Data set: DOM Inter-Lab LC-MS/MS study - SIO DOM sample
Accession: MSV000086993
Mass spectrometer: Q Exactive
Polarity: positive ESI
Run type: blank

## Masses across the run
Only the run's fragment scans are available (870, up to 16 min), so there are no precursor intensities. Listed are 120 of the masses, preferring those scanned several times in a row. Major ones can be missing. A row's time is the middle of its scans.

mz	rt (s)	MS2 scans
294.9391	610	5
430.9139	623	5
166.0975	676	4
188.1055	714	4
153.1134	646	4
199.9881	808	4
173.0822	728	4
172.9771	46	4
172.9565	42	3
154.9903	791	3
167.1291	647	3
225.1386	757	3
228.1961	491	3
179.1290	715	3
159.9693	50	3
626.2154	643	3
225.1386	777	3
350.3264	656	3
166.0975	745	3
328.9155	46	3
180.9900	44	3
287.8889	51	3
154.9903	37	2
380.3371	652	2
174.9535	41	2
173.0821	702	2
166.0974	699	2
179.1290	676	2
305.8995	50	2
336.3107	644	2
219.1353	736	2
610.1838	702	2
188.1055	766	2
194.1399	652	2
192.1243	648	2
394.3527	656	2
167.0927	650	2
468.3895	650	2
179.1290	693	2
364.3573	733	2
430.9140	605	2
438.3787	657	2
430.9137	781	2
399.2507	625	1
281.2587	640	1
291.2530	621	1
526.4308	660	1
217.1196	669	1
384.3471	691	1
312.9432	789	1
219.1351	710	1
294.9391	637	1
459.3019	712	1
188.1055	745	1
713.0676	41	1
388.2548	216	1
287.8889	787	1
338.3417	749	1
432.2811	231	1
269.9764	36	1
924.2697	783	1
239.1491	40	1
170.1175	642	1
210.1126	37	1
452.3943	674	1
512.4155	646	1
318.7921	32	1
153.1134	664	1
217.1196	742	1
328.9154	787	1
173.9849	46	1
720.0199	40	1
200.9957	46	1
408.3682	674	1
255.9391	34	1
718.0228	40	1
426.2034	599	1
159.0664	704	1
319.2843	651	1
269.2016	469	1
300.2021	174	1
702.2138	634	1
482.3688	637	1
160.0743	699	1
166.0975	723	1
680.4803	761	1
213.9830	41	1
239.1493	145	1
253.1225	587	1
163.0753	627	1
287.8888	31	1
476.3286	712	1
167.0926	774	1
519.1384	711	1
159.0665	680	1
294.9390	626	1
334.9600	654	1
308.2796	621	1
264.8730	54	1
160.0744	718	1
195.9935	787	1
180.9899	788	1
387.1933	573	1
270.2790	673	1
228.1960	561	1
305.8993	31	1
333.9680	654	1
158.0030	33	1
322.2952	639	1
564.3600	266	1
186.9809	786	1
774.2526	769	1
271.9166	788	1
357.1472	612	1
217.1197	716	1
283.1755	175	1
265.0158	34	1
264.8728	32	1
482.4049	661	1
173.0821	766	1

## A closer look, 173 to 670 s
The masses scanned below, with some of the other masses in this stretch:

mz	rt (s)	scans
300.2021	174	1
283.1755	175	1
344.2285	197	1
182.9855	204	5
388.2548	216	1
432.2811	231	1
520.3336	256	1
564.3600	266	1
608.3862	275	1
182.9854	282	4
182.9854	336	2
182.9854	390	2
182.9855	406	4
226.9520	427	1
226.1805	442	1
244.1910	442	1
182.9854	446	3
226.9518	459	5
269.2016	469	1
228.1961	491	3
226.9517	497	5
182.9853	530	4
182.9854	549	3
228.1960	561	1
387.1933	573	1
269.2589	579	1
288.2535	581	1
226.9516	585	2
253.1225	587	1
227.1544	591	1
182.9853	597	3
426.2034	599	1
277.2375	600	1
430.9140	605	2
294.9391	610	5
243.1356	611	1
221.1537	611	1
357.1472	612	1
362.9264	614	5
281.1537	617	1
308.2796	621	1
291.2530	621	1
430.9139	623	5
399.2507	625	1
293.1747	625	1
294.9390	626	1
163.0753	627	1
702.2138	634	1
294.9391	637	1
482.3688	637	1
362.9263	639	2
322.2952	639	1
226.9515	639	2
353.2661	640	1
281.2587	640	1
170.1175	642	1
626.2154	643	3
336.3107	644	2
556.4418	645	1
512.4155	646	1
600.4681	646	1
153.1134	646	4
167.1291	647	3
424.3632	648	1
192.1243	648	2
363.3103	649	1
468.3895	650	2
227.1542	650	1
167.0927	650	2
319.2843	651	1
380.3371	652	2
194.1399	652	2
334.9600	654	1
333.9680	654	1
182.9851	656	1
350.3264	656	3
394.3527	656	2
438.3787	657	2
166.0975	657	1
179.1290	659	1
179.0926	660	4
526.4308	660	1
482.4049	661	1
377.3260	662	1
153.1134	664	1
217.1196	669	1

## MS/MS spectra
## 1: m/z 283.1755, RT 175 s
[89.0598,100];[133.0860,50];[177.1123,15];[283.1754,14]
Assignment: Likely Hexaethylene glycol, OCCOCCOCCOCCOCCOCCO (C12H26O7, [M+H]+).
Possible structures for C12H26O7 [M+H]+ (probability): 0.82 Hexaethylene glycol, OCCOCCOCCOCCOCCOCCO; 0.18 none of these
Annotated peaks: 283.1754 precursor; 177.1123 C8H17O4+ (piece *CCOCCOCCOCCO); 133.0860 C6H13O3+ (piece *CCOCCOCCO); 89.0598 C4H9O2+ (piece *CCOCCO)

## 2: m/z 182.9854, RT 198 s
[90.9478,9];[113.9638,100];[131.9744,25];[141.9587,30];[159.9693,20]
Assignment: Likely inorganic or metal-containing ion.

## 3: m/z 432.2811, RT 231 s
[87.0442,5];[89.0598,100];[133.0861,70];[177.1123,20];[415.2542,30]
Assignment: Likely Nonaethylene glycol, OCCOCCOCCOCCOCCOCCOCCOCCOCCO (C18H38O10, [M+NH4]+).
Possible structures for C18H38O10 [M+NH4]+ (probability): 0.88 Nonaethylene glycol, OCCOCCOCCOCCOCCOCCOCCOCCOCCO; 0.12 none of these
Annotated peaks: 415.2542 C18H39O10+ loss of NH3; 177.1123 C8H17O4+ (piece *CCOCCOCCOCCO); 133.0861 C6H13O3+ (piece *CCOCCOCCO); 89.0598 C4H9O2+ (piece *CCOCCO); 87.0442 C4H7O2+

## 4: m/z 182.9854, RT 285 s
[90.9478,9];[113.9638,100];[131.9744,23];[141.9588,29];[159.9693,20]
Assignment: Likely inorganic or metal-containing ion.

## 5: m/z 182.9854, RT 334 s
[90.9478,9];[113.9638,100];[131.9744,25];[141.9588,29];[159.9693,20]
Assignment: Likely inorganic or metal-containing ion.

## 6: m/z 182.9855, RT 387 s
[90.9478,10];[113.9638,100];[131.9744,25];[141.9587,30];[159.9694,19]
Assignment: Likely inorganic or metal-containing ion.

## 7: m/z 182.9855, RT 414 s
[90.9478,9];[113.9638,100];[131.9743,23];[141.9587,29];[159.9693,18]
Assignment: Likely inorganic or metal-containing ion.

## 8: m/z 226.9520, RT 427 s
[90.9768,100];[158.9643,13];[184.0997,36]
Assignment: Likely salt cluster ion.

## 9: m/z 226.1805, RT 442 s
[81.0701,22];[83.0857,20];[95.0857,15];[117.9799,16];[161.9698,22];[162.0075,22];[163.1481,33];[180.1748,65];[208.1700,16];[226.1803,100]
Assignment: Best ion formula, uncertain: C13H24NO2+.
Annotated peaks: 226.1803 precursor; 208.1700 C13H22NO+ loss of H2O; 180.1748 C12H22N+ loss of CH2O2; 163.1481 C12H19+ loss of CH5NO2; 95.0857 C7H11+; 83.0857 C6H11+; 81.0701 C6H9+

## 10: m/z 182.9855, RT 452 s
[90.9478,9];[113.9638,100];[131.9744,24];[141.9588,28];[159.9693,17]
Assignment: Likely inorganic or metal-containing ion.

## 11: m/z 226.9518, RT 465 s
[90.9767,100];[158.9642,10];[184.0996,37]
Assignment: Likely salt cluster ion.

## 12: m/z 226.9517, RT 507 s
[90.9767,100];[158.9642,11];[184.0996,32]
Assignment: Likely salt cluster ion.

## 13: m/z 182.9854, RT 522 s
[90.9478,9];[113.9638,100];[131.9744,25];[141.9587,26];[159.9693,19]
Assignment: Likely inorganic or metal-containing ion.

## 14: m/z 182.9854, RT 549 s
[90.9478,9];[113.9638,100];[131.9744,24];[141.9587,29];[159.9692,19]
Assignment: Likely inorganic or metal-containing ion.

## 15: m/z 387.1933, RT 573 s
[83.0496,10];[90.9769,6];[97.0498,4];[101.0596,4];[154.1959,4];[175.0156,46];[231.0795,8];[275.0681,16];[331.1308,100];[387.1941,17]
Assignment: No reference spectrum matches. Candidate ion formulas, none certain: C19H32O6P+, score 0.42. Neutral losses: C4H8 to 331.1308.

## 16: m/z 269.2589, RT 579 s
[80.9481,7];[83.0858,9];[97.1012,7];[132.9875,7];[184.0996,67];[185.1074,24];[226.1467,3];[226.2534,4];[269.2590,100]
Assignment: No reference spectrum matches. No confident formula. Low-mass fragments fit 97.1012 C7H13+, 83.0858 C6H11+.

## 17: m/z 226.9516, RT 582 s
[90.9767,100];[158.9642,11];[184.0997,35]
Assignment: Likely salt cluster ion.

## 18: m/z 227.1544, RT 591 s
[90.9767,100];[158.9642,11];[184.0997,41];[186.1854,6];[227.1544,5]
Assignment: Ion formula C15H19N2+; adduct and structure open. Much of the strong signal is not assigned to this ion.

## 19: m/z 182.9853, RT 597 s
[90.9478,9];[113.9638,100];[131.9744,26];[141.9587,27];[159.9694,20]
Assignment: Likely inorganic or metal-containing ion.

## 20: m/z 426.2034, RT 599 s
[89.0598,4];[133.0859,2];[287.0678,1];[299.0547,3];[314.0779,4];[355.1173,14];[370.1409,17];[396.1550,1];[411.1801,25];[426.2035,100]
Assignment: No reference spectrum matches. Candidate ion formulas, none certain: C23H28N3O5+, score 0.61. If right, neutral C23H27N3O5, [M+H]+. If C23H28N3O5+: fragments: 396.1550 C21H22N3O5+, 370.1409 C19H20N3O5+, 314.0779 C15H12N3O5+, 287.0678 C14H11N2O5+. Neutral losses: C4H8 to 370.1409.

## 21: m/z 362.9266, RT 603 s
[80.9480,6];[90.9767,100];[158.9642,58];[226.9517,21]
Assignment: Likely salt cluster ion.

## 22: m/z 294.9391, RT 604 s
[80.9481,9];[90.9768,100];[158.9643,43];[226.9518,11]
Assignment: Likely salt cluster ion.

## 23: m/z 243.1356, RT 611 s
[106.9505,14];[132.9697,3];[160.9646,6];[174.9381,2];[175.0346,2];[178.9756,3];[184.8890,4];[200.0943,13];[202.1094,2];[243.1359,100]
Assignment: Ion formula C14H20NaO2+; adduct and structure open. This ion alone may not settle the call.

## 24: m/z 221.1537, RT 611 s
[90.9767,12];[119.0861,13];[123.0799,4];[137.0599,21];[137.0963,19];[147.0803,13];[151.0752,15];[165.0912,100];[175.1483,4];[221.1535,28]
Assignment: Tentatively 2,6-Di-tert-butyl-1,4-benzoquinone, CC(C)(C)C1=CC(=O)C=C(C(C)(C)C)C1=O (C14H20O2, [M+H]+).
Possible structures for C14H20O2 [M+H]+ (probability): 0.64 2,6-Di-tert-butyl-1,4-benzoquinone, CC(C)(C)C1=CC(=O)C=C(C(C)(C)C)C1=O; 0.07 CC(C)(C)C1=CC(=O)C(C(C)(C)C)=CC1=O; 0.06 2,2,5,7,8-Pentamethyl-6-chromanol, Cc1c(C)c2c(c(C)c1O)CCC(C)(C)O2; 0.04 2,6-di(butan-2-yl)cyclohexa-2,5-diene-1,4-dione, CCC(C)C1=CC(=O)C=C(C(C)CC)C1=O; 0.19 none of these
Annotated peaks: 221.1535 precursor; 175.1483 C13H19+ loss of CH2O2; 165.0912 C10H13O2+ loss of C4H8; 151.0752 C9H11O2+ loss of C5H10; 147.0803 C10H11O+ loss of C4H10O; 137.0963 C9H13O+ loss of C5H8O; 137.0599 C8H9O2+ loss of C6H12; 123.0799 C8H11O+ loss of C6H10O; 119.0861 C9H11+

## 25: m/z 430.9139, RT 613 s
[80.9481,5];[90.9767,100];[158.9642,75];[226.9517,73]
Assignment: Likely salt cluster ion.

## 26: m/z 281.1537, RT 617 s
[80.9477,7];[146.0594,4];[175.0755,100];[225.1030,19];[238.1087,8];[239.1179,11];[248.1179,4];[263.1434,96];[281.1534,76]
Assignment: Ion C19H21O2+, likely [M+H]+ of C19H20O2; structure open.
Annotated peaks: 281.1534 precursor; 263.1434 C19H19O+ loss of H2O; 175.0755 C11H11O2+

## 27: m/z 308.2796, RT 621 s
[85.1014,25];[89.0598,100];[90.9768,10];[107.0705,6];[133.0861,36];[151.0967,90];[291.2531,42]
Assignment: [M+NH4]+ of C16H34O4; a weak lead is 2-[2-(2-decoxyethoxy)ethoxy]ethanol, CCCCCCCCCCOCCOCCOCCO or something close to it.
Annotated peaks: 291.2531 C16H35O4+ loss of NH3; 151.0967 C6H15O4+; 107.0705 C4H11O3+; 85.1014 C6H13+

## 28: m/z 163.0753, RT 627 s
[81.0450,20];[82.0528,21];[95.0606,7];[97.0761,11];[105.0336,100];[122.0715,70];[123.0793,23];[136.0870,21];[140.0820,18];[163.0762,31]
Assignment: Ion formula C10H11O2+; adduct and structure open.

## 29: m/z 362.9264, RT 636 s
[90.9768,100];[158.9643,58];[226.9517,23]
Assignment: Likely salt cluster ion.

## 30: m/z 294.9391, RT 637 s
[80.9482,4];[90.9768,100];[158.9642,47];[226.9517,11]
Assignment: Likely salt cluster ion.

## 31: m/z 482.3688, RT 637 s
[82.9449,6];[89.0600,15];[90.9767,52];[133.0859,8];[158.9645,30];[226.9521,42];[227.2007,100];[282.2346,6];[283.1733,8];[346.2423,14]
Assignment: Ion C24H52NO8+, likely [M+NH4]+ of C24H48O8; structure open.

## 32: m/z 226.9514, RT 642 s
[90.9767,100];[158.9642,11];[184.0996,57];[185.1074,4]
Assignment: Likely salt cluster ion.

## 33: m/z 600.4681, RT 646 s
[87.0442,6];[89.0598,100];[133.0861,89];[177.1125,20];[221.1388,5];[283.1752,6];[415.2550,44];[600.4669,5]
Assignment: [M+NH4]+ of C30H62O10; probably Polidocanol, CCCCCCCCCCCCOCCOCCOCCOCCOCCOCCOCCOCCOCCO or a near isomer.
Annotated peaks: 600.4669 precursor; 415.2550 C18H39O10+; 283.1752 C12H27O7+; 221.1388 C10H21O5+; 177.1125 C8H17O4+; 133.0861 C6H13O3+; 89.0598 C4H9O2+; 87.0442 C4H7O2+

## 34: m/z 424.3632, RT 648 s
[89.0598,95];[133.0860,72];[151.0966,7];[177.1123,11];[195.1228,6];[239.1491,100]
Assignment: [M+NH4]+ of C22H46O6; probably Laureth-5, CCCCCCCCCCCCOCCOCCOCCOCCOCCO or a near isomer. Likely class: Organooxygen compounds.
Possible structures for C22H46O6 [M+NH4]+ (probability): 0.49 Laureth-5, CCCCCCCCCCCCOCCOCCOCCOCCOCCO; 0.17 CCCCCCCCCCC(C)OCCOCCOCCOCCOCCO; 0.09 CCCCCCCCCC(CC)OCCOCCOCCOCCOCCO; 0.04 CCCCCCCC(CCCC)OCCOCCOCCOCCOCCO; 0.21 none of these
Annotated peaks: 239.1491 C10H23O6+; 195.1228 C8H19O5+; 151.0966 C6H15O4+

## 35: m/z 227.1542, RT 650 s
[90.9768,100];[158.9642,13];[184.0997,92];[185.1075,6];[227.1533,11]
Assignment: Likely N-Isopropyl-N-phenyl-p-phenylenediamine, CC(C)Nc1ccc(Nc2ccccc2)cc1 (C15H18N2, [M+H]+). Much of the strong signal is not assigned to this ion.

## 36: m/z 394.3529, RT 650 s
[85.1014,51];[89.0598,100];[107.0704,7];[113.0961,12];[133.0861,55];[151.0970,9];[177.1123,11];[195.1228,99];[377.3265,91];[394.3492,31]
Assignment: Ion C21H48NO5+, likely [M+NH4]+ of C21H44O5; structure open. A better scan would help confirm this.
Possible structures for C21H44O5 [M+NH4]+ (probability): 0.12 2-[2-[2-(2-tridecoxyethoxy)ethoxy]ethoxy]ethanol, CCCCCCCCCCCCCOCCOCCOCCOCCO; 0.06 2-[2-[2-(2-tridecan-7-yloxyethoxy)ethoxy]ethoxy]ethanol, CCCCCCC(CCCCCC)OCCOCCOCCOCCO; 0.04 CCCCCCCCCCCC(C)OCCOCCOCCOCCO (in silico); 0.78 none of these
Annotated peaks: 394.3492 precursor; 377.3265 C21H45O5+ loss of NH3; 195.1228 C8H19O5+; 151.0970 C6H15O4+; 113.0961 C7H13O+; 107.0704 C4H11O3+; 85.1014 C6H13+

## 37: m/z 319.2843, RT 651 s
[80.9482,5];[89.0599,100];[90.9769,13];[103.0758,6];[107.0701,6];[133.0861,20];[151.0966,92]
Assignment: [M+H]+ of C18H38O4; probably Triethylene Glycol Monododecyl Ether, CCCCCCCCCCCCOCCOCCOCCO or a near isomer.
Annotated peaks: 151.0966 C6H15O4+; 107.0701 C4H11O3+; 103.0758 C5H11O2+

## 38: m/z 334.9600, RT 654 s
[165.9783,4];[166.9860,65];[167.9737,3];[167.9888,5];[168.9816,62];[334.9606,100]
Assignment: Likely inorganic or metal-containing ion.

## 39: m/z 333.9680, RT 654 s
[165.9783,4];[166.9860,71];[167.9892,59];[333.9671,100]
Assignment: Likely inorganic or metal-containing ion.

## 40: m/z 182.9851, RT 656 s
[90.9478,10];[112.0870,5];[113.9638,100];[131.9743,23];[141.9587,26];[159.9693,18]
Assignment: Likely inorganic or metal-containing ion.

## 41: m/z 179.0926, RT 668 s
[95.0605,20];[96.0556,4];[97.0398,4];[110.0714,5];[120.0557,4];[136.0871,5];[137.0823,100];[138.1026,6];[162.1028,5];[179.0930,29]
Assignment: Ion C8H11N4O+, likely [M+H]+ of C8H10N4O; structure open.
Annotated peaks: 179.0930 precursor; 137.0823 C6H9N4+ loss of C2H2O; 136.0871 C7H10N3+ loss of HNCO; 120.0557 C6H6N3+ loss of C2H5NO; 110.0714 C5H8N3+ loss of C3H3NO; 97.0398 C4H5N2O+ loss of C4H6N2; 96.0556 C4H6N3+ loss of C4H5NO; 95.0605 C5H7N2+ loss of C3H4N2O

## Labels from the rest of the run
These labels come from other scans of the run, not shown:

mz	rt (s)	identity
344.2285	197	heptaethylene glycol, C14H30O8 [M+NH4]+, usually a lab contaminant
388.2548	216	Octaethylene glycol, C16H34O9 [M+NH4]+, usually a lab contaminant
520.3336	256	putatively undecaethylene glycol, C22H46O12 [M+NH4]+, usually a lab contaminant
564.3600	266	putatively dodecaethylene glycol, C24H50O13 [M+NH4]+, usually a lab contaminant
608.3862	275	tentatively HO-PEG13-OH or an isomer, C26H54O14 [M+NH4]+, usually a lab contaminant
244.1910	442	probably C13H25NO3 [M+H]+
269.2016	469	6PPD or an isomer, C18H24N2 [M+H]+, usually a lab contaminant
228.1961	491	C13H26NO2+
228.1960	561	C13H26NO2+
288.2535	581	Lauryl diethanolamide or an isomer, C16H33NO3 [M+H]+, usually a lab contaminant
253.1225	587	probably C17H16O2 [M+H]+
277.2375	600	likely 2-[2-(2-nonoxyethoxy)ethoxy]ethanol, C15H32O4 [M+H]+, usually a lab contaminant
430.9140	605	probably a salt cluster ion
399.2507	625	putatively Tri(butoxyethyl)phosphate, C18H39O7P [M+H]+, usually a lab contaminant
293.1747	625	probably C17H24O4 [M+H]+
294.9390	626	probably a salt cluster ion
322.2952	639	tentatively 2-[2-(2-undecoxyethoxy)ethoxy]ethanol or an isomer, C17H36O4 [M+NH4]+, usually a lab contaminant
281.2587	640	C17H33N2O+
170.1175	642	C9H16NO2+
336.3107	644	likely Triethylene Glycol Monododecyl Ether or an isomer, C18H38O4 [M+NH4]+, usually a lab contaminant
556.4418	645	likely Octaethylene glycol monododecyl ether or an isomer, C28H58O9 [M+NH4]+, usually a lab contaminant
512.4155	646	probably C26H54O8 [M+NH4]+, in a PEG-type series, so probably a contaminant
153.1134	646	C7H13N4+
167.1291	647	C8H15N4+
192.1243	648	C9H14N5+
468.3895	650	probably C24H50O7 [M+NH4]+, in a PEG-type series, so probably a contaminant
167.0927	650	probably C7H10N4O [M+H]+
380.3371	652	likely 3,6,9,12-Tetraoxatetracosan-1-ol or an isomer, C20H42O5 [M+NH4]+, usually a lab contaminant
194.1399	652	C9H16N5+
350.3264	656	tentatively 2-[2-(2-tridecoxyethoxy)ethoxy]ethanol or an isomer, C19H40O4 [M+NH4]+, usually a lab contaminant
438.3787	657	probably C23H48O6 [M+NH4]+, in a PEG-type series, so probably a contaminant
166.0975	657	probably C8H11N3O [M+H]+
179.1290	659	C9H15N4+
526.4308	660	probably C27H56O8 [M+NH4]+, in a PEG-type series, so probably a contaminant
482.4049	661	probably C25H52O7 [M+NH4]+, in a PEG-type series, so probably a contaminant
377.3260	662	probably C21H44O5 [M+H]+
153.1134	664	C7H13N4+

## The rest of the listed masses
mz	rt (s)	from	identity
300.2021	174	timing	probably [M+NH4]+ of the molecule that gives 283.1755 (likely Hexaethylene glycol), usually a lab contaminant
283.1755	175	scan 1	likely Hexaethylene glycol, C12H26O7 [M+H]+, usually a lab contaminant
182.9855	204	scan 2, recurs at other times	probably an inorganic or metal-containing ion (perhaps background, or a peak's tail)
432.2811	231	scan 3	likely Nonaethylene glycol, C18H38O10 [M+NH4]+, usually a lab contaminant
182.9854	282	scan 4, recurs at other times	probably an inorganic or metal-containing ion (perhaps background, or a peak's tail)
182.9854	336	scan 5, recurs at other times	probably an inorganic or metal-containing ion (perhaps background, or a peak's tail)
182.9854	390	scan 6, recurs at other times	probably an inorganic or metal-containing ion (perhaps background, or a peak's tail)
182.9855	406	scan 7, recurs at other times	probably an inorganic or metal-containing ion (perhaps background, or a peak's tail)
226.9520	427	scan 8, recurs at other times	probably a salt cluster ion (perhaps background, or a peak's tail)
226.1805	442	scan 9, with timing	probably [M+H-H2O]+ of the molecule that gives 244.1910 (C13H25NO3)
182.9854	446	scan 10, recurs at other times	probably an inorganic or metal-containing ion (perhaps background, or a peak's tail)
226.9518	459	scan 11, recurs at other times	probably a salt cluster ion (perhaps background, or a peak's tail)
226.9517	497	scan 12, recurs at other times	probably a salt cluster ion (perhaps background, or a peak's tail)
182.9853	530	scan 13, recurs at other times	probably an inorganic or metal-containing ion (perhaps background, or a peak's tail)
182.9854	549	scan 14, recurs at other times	probably an inorganic or metal-containing ion (perhaps background, or a peak's tail)
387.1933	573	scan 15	unlabelled
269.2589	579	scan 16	unlabelled
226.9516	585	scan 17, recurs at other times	probably a salt cluster ion (perhaps background, or a peak's tail)
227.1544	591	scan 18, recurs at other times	probably C15H19N2+ (the spectrum may be mixed) (perhaps background, or a peak's tail)
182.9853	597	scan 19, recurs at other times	probably an inorganic or metal-containing ion (perhaps background, or a peak's tail)
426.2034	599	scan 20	unlabelled
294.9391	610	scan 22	probably a salt cluster ion
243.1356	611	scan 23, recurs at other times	probably C14H20NaO2+ (perhaps background, or a peak's tail)
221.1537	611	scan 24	tentatively 2,6-Di-tert-butyl-1,4-benzoquinone, C14H20O2 [M+H]+, usually a lab contaminant
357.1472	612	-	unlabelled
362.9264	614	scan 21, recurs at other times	probably a salt cluster ion (perhaps background, or a peak's tail)
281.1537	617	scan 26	probably C19H20O2 [M+H]+
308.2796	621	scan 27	tentatively 2-[2-(2-decoxyethoxy)ethoxy]ethanol or an isomer, C16H34O4 [M+NH4]+, usually a lab contaminant
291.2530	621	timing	probably [M+H]+ of the molecule that gives 308.2796 (tentatively 2-[2-(2-decoxyethoxy)ethoxy]ethanol or an isomer), usually a lab contaminant
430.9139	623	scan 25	probably a salt cluster ion
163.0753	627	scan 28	probably C10H11O2+
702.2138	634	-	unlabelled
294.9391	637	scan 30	probably a salt cluster ion
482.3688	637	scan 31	probably C24H48O8 [M+NH4]+
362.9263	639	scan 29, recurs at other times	probably a salt cluster ion (perhaps background, or a peak's tail)
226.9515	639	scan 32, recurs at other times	probably a salt cluster ion (perhaps background, or a peak's tail)
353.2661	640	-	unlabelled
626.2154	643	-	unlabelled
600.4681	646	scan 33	likely Polidocanol or an isomer, C30H62O10 [M+NH4]+, usually a lab contaminant
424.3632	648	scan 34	likely Laureth-5 or an isomer, C22H46O6 [M+NH4]+, usually a lab contaminant
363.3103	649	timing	probably [M+H]+ of the molecule that gives 380.3371 (likely 3,6,9,12-Tetraoxatetracosan-1-ol or an isomer), usually a lab contaminant
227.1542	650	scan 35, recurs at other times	likely N-Isopropyl-N-phenyl-p-phenylenediamine, C15H18N2 [M+H]+ (the spectrum may be mixed), usually a lab contaminant (perhaps background, or a peak's tail)
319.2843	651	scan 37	likely Triethylene Glycol Monododecyl Ether or an isomer, C18H38O4 [M+H]+, usually a lab contaminant
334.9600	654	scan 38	probably an inorganic or metal-containing ion
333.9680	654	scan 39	probably an inorganic or metal-containing ion
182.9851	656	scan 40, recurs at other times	probably an inorganic or metal-containing ion (perhaps background, or a peak's tail)
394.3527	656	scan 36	probably C21H44O5 [M+NH4]+, in a PEG-type series, so probably a contaminant
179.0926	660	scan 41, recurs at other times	probably C8H10N4O [M+H]+ (perhaps background, or a peak's tail)
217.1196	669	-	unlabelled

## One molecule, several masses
- At 175 s, 2 masses probably come from one molecule, likely Hexaethylene glycol (C12H26O7), usually a lab contaminant: 283.1755 [M+H]+ and 300.2021 [M+NH4]+.
- At 442 s, 2 masses probably come from one molecule, C13H25NO3: 244.1910 [M+H]+ and 226.1805 [M+H-H2O]+.
- At 621 s, 2 masses probably come from one molecule, tentatively 2-[2-(2-decoxyethoxy)ethoxy]ethanol or an isomer (C16H34O4), usually a lab contaminant: 308.2796 [M+NH4]+ and 291.2530 [M+H]+.
- At 652 s, 2 masses probably come from one molecule, likely 3,6,9,12-Tetraoxatetracosan-1-ol or an isomer (C20H42O5), usually a lab contaminant: 380.3371 [M+NH4]+ and 363.3103 [M+H]+.